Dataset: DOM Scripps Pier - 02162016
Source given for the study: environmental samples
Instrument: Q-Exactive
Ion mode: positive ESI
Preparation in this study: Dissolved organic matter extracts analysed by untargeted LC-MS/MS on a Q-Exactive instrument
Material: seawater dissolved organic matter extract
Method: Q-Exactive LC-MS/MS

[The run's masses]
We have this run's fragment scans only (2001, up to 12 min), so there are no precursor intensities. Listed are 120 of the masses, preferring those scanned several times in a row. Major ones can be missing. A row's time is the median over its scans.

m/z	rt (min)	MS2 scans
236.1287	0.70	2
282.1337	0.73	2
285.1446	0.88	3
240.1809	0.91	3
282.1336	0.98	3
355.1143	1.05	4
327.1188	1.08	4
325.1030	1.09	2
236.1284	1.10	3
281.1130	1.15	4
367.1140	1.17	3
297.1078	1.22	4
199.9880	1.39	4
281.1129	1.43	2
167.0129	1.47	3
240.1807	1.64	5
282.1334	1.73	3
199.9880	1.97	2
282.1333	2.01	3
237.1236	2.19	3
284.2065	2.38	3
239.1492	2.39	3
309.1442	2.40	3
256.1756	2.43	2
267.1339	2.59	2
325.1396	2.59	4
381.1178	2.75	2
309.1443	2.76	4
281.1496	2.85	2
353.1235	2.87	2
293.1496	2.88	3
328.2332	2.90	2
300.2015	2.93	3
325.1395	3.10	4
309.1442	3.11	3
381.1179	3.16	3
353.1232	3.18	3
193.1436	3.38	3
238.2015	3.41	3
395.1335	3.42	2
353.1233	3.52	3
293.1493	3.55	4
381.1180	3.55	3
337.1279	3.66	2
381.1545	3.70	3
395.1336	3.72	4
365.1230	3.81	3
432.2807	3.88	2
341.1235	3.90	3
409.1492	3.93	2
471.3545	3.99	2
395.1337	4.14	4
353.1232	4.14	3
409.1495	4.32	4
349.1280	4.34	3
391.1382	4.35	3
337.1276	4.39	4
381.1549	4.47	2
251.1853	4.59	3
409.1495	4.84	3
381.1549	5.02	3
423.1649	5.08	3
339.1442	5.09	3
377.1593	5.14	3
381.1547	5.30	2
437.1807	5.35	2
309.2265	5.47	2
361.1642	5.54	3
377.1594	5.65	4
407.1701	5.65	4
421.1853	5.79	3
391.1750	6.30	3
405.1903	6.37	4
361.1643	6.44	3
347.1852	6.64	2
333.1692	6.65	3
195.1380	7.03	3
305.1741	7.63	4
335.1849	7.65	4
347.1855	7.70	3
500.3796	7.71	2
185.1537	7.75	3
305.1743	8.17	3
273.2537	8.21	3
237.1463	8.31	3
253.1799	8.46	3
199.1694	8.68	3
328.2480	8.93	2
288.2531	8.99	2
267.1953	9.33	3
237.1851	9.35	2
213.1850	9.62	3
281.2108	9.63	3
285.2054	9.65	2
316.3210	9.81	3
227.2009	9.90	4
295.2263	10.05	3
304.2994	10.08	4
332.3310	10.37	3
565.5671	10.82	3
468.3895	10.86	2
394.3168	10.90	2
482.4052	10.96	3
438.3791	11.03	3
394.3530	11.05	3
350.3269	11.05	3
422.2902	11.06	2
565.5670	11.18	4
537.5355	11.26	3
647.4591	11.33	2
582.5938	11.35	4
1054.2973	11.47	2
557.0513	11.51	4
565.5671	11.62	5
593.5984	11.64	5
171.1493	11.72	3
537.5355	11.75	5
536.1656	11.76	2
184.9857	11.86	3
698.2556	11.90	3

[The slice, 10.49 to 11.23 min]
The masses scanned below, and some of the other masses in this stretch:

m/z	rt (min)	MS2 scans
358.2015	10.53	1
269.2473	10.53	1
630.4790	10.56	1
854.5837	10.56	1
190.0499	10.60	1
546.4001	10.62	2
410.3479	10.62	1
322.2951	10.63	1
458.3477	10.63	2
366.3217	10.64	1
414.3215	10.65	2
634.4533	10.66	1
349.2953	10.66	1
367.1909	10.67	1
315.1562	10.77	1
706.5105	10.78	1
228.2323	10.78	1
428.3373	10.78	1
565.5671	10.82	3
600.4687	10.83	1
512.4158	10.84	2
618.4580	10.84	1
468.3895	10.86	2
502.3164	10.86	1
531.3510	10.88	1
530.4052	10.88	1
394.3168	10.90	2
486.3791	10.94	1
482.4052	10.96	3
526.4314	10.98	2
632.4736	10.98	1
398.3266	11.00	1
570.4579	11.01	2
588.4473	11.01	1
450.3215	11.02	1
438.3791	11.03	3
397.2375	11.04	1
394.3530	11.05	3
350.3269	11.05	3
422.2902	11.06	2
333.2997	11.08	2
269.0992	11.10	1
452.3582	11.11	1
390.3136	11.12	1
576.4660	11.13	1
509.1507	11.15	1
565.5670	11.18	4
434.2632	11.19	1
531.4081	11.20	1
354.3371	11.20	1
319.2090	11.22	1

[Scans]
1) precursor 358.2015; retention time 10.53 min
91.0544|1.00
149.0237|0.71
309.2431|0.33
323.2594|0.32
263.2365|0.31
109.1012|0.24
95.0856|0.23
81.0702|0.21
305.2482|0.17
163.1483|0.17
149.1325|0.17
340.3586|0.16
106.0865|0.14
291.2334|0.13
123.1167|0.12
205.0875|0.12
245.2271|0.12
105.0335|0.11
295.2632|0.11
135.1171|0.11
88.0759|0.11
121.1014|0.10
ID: Tentative composition C21H28NO4+.
Peaks: 163.1483: C12H19+ | 149.1325: C11H17+ | 149.0237: C8H5O3+ | 135.1171: C10H15+ | 123.1167: C9H15+ | 121.1014: C9H13+ | 109.1012: C8H13+ | 106.0865: C4H12NO2+ | 105.0335: C7H5O+ | 95.0856: C7H11+ | 91.0544: C7H7+ | 88.0759: C4H10NO+ | 81.0702: C6H9+

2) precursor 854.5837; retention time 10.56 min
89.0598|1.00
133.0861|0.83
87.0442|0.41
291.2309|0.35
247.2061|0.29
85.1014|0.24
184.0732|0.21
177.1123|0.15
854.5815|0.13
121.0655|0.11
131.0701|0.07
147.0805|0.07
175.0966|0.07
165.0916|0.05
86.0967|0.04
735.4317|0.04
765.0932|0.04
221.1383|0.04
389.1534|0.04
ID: [M+NH4]+ of C43H80O15; best candidate, uncertain: CCCCCCCCCc1ccc(OCCOCCOCCOCCOCCOCCOCCOCCOCCOCCOCCOCCOCCOCCO)cc1.
Candidates for C43H80O15 [M+NH4]+, with the chance of each: CCCCCCCCCc1ccc(OCCOCCOCCOCCOCCOCCOCCOCCOCCOCCOCCOCCOCCOCCO)cc1 53% | CCCCCCC(C)(C)c1ccc(OCCOCCOCCOCCOCCOCCOCCOCCOCCOCCOCCOCCOCCOCCO)cc1 5% | something else 42%
Peaks: 854.5815: C43H84NO15+ (precursor) | 247.2061: C17H27O+ | 177.1123: C8H17O4+ | 175.0966: C8H15O4+ | 165.0916: C10H13O2+ | 147.0805: C10H11O+ | 133.0861: C6H13O3+ | 131.0701: C6H11O3+ | 121.0655: C8H9O+ | 89.0598: C4H9O2+ | 87.0442: C4H7O2+ | 85.1014: C6H13+

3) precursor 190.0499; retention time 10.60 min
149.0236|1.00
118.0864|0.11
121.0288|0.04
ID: Tentative composition C10H8NO3+.
Peaks: 149.0236: C8H5O3+ (loss of C2H3N)

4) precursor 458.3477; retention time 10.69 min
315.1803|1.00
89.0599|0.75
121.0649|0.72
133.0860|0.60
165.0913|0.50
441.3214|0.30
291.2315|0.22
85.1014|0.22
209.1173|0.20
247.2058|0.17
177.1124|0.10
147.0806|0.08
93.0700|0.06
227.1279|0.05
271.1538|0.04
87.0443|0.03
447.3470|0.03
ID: C25H48NO6+; most likely C25H44O6 as [M+NH4]+. No structure assigned. Likely class: Benzene and substituted derivatives.
Candidates for C25H44O6 [M+NH4]+, with the chance of each: CCCCCCC(C)(C)c1ccc(OCCOCCOCCOCCOCCO)cc1 28% | CCCCCCCCCc1ccc(OCCOCCOCCOCCOCCO)cc1 14% | something else 58%
Peaks: 441.3214: C25H45O6+ (loss of NH3) | 315.1803: C16H27O6+ | 271.1538: C14H23O5+ | 247.2058: C17H27O+ | 227.1279: C12H19O4+ | 209.1173: C12H17O3+ | 165.0913: C10H13O2+ | 147.0806: C10H11O+ | 121.0649: C8H9O+ | 93.0700: C7H9+ | 85.1014: C6H13+

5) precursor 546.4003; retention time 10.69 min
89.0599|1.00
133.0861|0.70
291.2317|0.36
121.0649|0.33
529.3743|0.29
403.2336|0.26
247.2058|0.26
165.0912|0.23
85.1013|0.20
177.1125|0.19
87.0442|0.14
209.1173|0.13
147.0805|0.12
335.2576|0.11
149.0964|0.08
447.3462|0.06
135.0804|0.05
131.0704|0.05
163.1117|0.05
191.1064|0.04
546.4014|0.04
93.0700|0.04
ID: Tentatively CCCCCCCCCc1ccc(OCCOCCOCCOCCOCCOCCOCCO)cc1 or a related isomer (C29H52O8, [M+NH4]+). Likely class: Benzene and substituted derivatives.
Candidates for C29H52O8 [M+NH4]+, with the chance of each: CCCCCCCCCc1ccc(OCCOCCOCCOCCOCCOCCOCCO)cc1 22% | CCCCCCC(C)(C)c1ccc(OCCOCCOCCOCCOCCOCCOCCO)cc1 18% | something else 60%
Peaks: 546.4014: C29H56NO8+ (precursor) | 529.3743: C29H53O8+ (loss of NH3) | 447.3462: C28H47O4+ | 403.2336: C20H35O8+ | 291.2317: C19H31O2+ | 247.2058: C17H27O+ | 209.1173: C12H17O3+ | 191.1064: C12H15O2+ | 165.0912: C10H13O2+ | 163.1117: C11H15O+ | 149.0964: C10H13O+ | 147.0805: C10H11O+ | 135.0804: C9H11O+ | 131.0704: C6H11O3+ | 121.0649: C8H9O+ | 87.0442: C4H7O2+ | 85.1013: C6H13+

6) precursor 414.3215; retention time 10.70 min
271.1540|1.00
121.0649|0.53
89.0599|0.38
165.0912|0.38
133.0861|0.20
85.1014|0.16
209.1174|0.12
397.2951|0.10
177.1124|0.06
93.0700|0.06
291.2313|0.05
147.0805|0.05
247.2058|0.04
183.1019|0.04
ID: C23H44NO5+; most likely C23H40O5 as [M+NH4]+. No structure assigned.
Peaks: 397.2951: C23H41O5+ (loss of NH3) | 271.1540: C14H23O5+ | 209.1174: C12H17O3+ | 165.0912: C10H13O2+ | 147.0805: C10H11O+ | 121.0649: C8H9O+ | 93.0700: C7H9+ | 85.1014: C6H13+

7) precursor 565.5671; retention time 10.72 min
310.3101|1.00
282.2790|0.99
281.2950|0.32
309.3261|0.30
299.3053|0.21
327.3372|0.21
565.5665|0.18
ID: Likely N-[2-(hexadecanoylamino)ethyl]octadecanamide, CCCCCCCCCCCCCCCCCC(=O)NCCNC(=O)CCCCCCCCCCCCCCC or a close isomer (C36H72N2O2, [M+H]+).
Peaks: 565.5665: C36H73N2O2+ (precursor) | 327.3372: C20H43N2O+ | 310.3101: C20H40NO+ | 309.3261: C20H41N2+ | 299.3053: C18H39N2O+ | 282.2790: C18H36NO+ | 281.2950: C18H37N2+

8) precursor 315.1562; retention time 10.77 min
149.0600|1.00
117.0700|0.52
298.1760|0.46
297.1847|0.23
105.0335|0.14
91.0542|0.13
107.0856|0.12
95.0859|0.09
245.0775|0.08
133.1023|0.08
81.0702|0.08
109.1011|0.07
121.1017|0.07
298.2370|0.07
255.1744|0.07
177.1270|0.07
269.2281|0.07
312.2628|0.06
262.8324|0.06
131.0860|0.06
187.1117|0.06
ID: C17H24NaO4+; most likely C17H24O4 as [M+Na]+. No structure assigned. Likely class: Benzene and substituted derivatives. Another ion of the same compound would help confirm this.
Peaks: 187.1117: C13H15O+ | 177.1270: C12H17O+ | 149.0600: C9H9O2+ | 133.1023: C10H13+ | 131.0860: C10H11+ | 121.1017: C9H13+ | 117.0700: C9H9+ | 109.1011: C8H13+ | 107.0856: C8H11+ | 105.0335: C7H5O+ | 95.0859: C7H11+ | 91.0542: C7H7+ | 81.0702: C6H9+

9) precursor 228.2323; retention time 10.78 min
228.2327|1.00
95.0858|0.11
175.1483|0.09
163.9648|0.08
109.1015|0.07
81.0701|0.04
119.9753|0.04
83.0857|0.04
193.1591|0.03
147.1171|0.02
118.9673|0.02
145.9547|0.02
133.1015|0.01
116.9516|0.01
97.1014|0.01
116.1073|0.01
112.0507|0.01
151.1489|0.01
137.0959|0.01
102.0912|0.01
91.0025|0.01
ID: Composition C14H30NO+; not identified further.

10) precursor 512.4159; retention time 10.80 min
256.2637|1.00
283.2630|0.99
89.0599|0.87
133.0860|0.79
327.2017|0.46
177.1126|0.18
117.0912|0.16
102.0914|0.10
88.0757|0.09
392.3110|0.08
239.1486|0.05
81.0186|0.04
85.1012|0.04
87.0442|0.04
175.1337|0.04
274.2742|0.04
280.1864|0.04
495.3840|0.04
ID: Tentative composition C26H58NO8+. Likely class: Organooxygen compounds.
Peaks: 327.2017: C14H31O8+ | 256.2637: C16H34NO+ | 239.1486: C10H23O6+ | 177.1126: C8H17O4+ | 175.1337: C9H19O3+ | 133.0860: C6H13O3+ | 117.0912: C6H13O2+ | 89.0599: C4H9O2+ | 87.0442: C4H7O2+ | 85.1012: C6H13+

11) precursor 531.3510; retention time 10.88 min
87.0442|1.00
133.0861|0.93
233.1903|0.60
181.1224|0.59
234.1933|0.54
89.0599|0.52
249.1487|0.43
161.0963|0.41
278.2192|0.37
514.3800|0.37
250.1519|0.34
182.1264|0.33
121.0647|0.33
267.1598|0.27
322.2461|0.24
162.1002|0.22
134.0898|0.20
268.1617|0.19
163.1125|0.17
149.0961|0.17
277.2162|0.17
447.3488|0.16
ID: Tentative composition C26H52NaO9+. Another ion of the same compound would help confirm this.
Peaks: 277.2162: C18H29O2+ | 267.1598: C15H23O4+ | 249.1487: C15H21O3+ | 233.1903: C16H25O+ | 181.1224: C11H17O2+ | 163.1125: C11H15O+ | 161.0963: C11H13O+ | 149.0961: C10H13O+ | 133.0861: C6H13O3+ | 121.0647: C8H9O+ | 89.0599: C4H9O2+ | 87.0442: C4H7O2+

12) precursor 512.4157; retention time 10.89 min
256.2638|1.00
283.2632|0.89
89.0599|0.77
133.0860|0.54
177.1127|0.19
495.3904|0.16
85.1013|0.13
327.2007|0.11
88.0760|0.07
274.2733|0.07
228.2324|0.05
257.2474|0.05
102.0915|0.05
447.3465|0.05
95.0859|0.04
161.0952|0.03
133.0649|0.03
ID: Tentative composition C26H58NO8+.
Peaks: 495.3904: C26H55O8+ (loss of NH3) | 327.2007: C14H31O8+ | 274.2733: C16H36NO2+ | 257.2474: C16H33O2+ | 256.2638: C16H34NO+ | 228.2324: C14H30NO+ | 177.1127: C8H17O4+ | 133.0860: C6H13O3+ | 89.0599: C4H9O2+ | 85.1013: C6H13+

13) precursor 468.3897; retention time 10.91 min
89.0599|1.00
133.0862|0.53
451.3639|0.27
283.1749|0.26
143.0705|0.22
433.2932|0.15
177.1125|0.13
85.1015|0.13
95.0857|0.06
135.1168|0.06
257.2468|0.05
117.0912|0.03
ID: C24H54NO7+; most likely C24H50O7 as [M+NH4]+. No structure assigned. Likely class: Organooxygen compounds.
Candidates for C24H50O7 [M+NH4]+, with the chance of each: Hexaethylene glycol monododecyl ether, CCCCCCCCCCCCOCCOCCOCCOCCOCCOCCO 28% | CCCCCCCCCCC(C)OCCOCCOCCOCCOCCOCCO (in silico) 5% | something else 67%
Peaks: 451.3639: C24H51O7+ (loss of NH3) | 283.1749: C12H27O7+ | 143.0705: C7H11O3+ | 135.1168: C10H15+ | 95.0857: C7H11+ | 85.1015: C6H13+

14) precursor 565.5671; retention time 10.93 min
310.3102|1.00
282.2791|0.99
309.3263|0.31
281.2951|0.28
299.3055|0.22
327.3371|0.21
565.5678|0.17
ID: Likely N-[2-(hexadecanoylamino)ethyl]octadecanamide, CCCCCCCCCCCCCCCCCC(=O)NCCNC(=O)CCCCCCCCCCCCCCC or a close isomer (C36H72N2O2, [M+H]+).
Peaks: 565.5678: C36H73N2O2+ (precursor) | 327.3371: C20H43N2O+ | 310.3102: C20H40NO+ | 309.3263: C20H41N2+ | 299.3055: C18H39N2O+ | 282.2791: C18H36NO+ | 281.2951: C18H37N2+

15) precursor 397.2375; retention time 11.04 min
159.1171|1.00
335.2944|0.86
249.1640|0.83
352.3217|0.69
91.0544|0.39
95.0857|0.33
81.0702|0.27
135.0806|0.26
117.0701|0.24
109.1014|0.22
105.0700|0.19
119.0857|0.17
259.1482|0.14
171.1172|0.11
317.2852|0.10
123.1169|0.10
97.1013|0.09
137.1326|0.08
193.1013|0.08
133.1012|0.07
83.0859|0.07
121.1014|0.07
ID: C25H33O4+; most likely C25H32O4 as [M+H]+. No structure assigned.
Peaks: 249.1640: C19H21+ | 193.1013: C15H13+ | 171.1172: C13H15+ | 159.1171: C12H15+ | 137.1326: C10H17+ | 135.0806: C9H11O+ | 133.1012: C10H13+ | 123.1169: C9H15+ | 121.1014: C9H13+ | 119.0857: C9H11+ | 117.0701: C9H9+ | 109.1014: C8H13+ | 105.0700: C8H9+ | 97.1013: C7H13+ | 95.0857: C7H11+ | 91.0544: C7H7+ | 83.0859: C6H11+ | 81.0702: C6H9+

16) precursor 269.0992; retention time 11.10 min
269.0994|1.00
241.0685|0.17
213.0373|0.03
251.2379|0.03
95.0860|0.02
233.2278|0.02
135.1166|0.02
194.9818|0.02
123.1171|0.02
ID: [M+H]+ of C17H16OS; best candidate, uncertain: 2,4-Diethyl-thioxanthen-9-one, CCc1cc(CC)c2sc3ccccc3c(=O)c2c1.
Candidates for C17H16OS [M+H]+, with the chance of each: 2,4-Diethyl-thioxanthen-9-one, CCc1cc(CC)c2sc3ccccc3c(=O)c2c1 51% | something else 49%
Peaks: 269.0994: C17H17OS+ (precursor) | 241.0685: C15H13OS+ (loss of C2H4) | 213.0373: C13H9OS+ (loss of C4H8) | 95.0860: C7H11+

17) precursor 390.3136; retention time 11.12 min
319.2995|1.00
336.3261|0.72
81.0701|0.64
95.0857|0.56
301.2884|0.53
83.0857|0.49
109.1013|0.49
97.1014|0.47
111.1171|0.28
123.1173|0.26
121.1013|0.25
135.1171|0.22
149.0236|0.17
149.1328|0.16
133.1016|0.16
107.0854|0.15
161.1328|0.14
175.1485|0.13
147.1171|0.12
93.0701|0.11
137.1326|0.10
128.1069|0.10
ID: Small ions: 161.1328 C12H17+, 149.1328 C11H17+, 147.1171 C11H15+, 137.1326 C10H17+, 135.1171 C10H15+, 133.1016 C10H13+, 123.1173 C9H15+, 121.1013 C9H13+, 111.1171 C8H15+, 109.1013 C8H13+, 107.0854 C8H11+, 97.1014 C7H13+, 95.0857 C7H11+, 93.0701 C7H9+, 83.0857 C6H11+, 81.0701 C6H9+.

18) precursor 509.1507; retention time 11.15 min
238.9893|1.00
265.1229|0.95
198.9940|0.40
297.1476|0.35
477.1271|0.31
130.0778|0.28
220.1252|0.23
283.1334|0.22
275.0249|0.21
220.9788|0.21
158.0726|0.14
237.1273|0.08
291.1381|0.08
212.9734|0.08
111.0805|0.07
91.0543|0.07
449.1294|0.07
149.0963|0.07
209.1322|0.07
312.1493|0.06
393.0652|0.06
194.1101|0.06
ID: Likely calcium adduct ion: CaC15H32N3O12Na+.

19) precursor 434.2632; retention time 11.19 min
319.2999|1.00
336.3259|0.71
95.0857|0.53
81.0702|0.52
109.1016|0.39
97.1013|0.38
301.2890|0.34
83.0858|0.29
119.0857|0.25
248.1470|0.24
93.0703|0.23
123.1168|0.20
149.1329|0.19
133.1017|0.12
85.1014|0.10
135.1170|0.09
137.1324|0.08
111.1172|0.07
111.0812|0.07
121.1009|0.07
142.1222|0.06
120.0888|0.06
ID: Small ions: 149.1329 C11H17+, 137.1324 C10H17+, 135.1170 C10H15+, 133.1017 C10H13+, 123.1168 C9H15+, 121.1009 C9H13+, 119.0857 C9H11+, 111.1172 C8H15+, 111.0812 C7H11O+, 109.1016 C8H13+, 97.1013 C7H13+, 95.0857 C7H11+, 93.0703 C7H9+, 85.1014 C6H13+, 83.0858 C6H11+, 81.0702 C6H9+.

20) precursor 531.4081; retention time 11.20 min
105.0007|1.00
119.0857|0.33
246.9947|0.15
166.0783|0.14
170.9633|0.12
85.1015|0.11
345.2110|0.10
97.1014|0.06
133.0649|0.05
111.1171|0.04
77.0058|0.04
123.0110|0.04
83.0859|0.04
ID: Likely CCCCCCCCCCCCOC(=O)CCSCCC(=O)OCCCCCCC(O)CCCCC or a close isomer (C30H58O5S, [M+H]+). Likely class: Carboxylic acids and derivatives.
Peaks: 345.2110: C18H33O4S+ | 133.0649: C9H9O+ | 119.0857: C9H11+ | 111.1171: C8H15+ | 105.0007: C3H5O2S+ | 97.1014: C7H13+ | 85.1015: C6H13+ | 77.0058: C2H5OS+

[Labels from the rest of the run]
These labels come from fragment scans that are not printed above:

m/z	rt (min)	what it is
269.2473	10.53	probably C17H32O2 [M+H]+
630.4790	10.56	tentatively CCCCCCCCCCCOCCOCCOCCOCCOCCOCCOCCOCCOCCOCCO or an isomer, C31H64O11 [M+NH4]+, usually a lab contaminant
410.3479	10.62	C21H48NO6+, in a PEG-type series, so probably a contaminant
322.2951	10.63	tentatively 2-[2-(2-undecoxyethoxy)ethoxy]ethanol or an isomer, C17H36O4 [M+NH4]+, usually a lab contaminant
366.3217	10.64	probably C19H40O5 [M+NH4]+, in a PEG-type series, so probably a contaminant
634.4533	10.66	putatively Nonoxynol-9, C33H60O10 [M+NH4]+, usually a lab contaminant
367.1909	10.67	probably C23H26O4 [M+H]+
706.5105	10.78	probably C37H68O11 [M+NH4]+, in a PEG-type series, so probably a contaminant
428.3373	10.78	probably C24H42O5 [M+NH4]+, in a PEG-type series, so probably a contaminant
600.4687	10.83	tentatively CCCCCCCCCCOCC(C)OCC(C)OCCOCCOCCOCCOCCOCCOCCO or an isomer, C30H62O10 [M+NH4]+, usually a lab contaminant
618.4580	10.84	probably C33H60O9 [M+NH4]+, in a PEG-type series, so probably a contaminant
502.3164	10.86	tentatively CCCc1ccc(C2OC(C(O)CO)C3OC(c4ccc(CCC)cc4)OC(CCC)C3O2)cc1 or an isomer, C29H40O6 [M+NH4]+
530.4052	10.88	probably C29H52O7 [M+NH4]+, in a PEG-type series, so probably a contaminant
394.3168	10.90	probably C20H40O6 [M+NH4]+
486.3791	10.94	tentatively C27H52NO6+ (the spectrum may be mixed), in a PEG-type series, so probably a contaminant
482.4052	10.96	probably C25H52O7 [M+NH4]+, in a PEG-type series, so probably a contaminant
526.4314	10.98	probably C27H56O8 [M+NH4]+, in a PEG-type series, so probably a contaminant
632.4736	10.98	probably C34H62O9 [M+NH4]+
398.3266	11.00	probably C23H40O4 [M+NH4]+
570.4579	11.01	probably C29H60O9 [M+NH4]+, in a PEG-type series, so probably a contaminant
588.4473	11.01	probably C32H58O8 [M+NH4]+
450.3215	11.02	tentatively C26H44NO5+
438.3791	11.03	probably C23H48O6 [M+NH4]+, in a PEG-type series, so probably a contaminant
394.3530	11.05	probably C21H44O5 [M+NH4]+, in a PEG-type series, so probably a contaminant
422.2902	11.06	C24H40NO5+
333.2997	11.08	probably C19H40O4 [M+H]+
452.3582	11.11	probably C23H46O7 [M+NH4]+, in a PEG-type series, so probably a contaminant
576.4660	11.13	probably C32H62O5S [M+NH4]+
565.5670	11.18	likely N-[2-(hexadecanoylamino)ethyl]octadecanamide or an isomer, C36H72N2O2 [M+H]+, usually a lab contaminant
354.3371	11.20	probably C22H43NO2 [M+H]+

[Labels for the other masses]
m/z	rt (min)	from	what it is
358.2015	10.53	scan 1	tentatively C21H28NO4+
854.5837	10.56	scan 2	tentatively CCCCCCCCCc1ccc(OCCOCCOCCOCCOCCOCCOCCOCCOCCOCCOCCOCCOCCOCCO)cc1, C43H80O15 [M+NH4]+, usually a lab contaminant
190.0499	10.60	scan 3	tentatively C10H8NO3+
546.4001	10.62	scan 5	tentatively CCCCCCCCCc1ccc(OCCOCCOCCOCCOCCOCCOCCO)cc1 or an isomer, C29H52O8 [M+NH4]+, usually a lab contaminant
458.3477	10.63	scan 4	probably C25H44O6 [M+NH4]+, in a PEG-type series, so probably a contaminant
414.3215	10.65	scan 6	probably C23H40O5 [M+NH4]+, in a PEG-type series, so probably a contaminant
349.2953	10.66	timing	probably [M+H]+ of the molecule that gives 366.3217 (C19H40O5), in a PEG-type series, so probably a contaminant
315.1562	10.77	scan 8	probably C17H24O4 [M+Na]+
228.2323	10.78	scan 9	probably C14H30NO+
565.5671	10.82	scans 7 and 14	likely N-[2-(hexadecanoylamino)ethyl]octadecanamide or an isomer, C36H72N2O2 [M+H]+, usually a lab contaminant
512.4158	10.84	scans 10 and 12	tentatively C26H58NO8+, in a PEG-type series, so probably a contaminant
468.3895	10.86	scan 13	probably C24H50O7 [M+NH4]+, in a PEG-type series, so probably a contaminant
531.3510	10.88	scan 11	tentatively C26H52NaO9+
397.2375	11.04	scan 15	probably C25H32O4 [M+H]+
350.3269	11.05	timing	probably [M+NH4]+ of the molecule that gives 333.2997 (C19H40O4)
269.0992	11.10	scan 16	tentatively 2,4-Diethyl-thioxanthen-9-one, C17H16OS [M+H]+, usually a lab contaminant
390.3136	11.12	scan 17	not assigned
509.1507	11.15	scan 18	probably a calcium adduct ion
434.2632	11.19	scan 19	not assigned
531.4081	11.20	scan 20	likely CCCCCCCCCCCCOC(=O)CCSCCC(=O)OCCCCCCC(O)CCCCC or an isomer, C30H58O5S [M+H]+, usually a lab contaminant
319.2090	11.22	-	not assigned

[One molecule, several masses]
- At 10.64 min, 2 masses probably come from one molecule, C19H40O5, in a PEG-type series, so probably a contaminant: 366.3217 [M+NH4]+ and 349.2953 [M+H]+.
- At 11.08 min, 2 masses probably come from one molecule, C19H40O4: 333.2997 [M+H]+ and 350.3269 [M+NH4]+.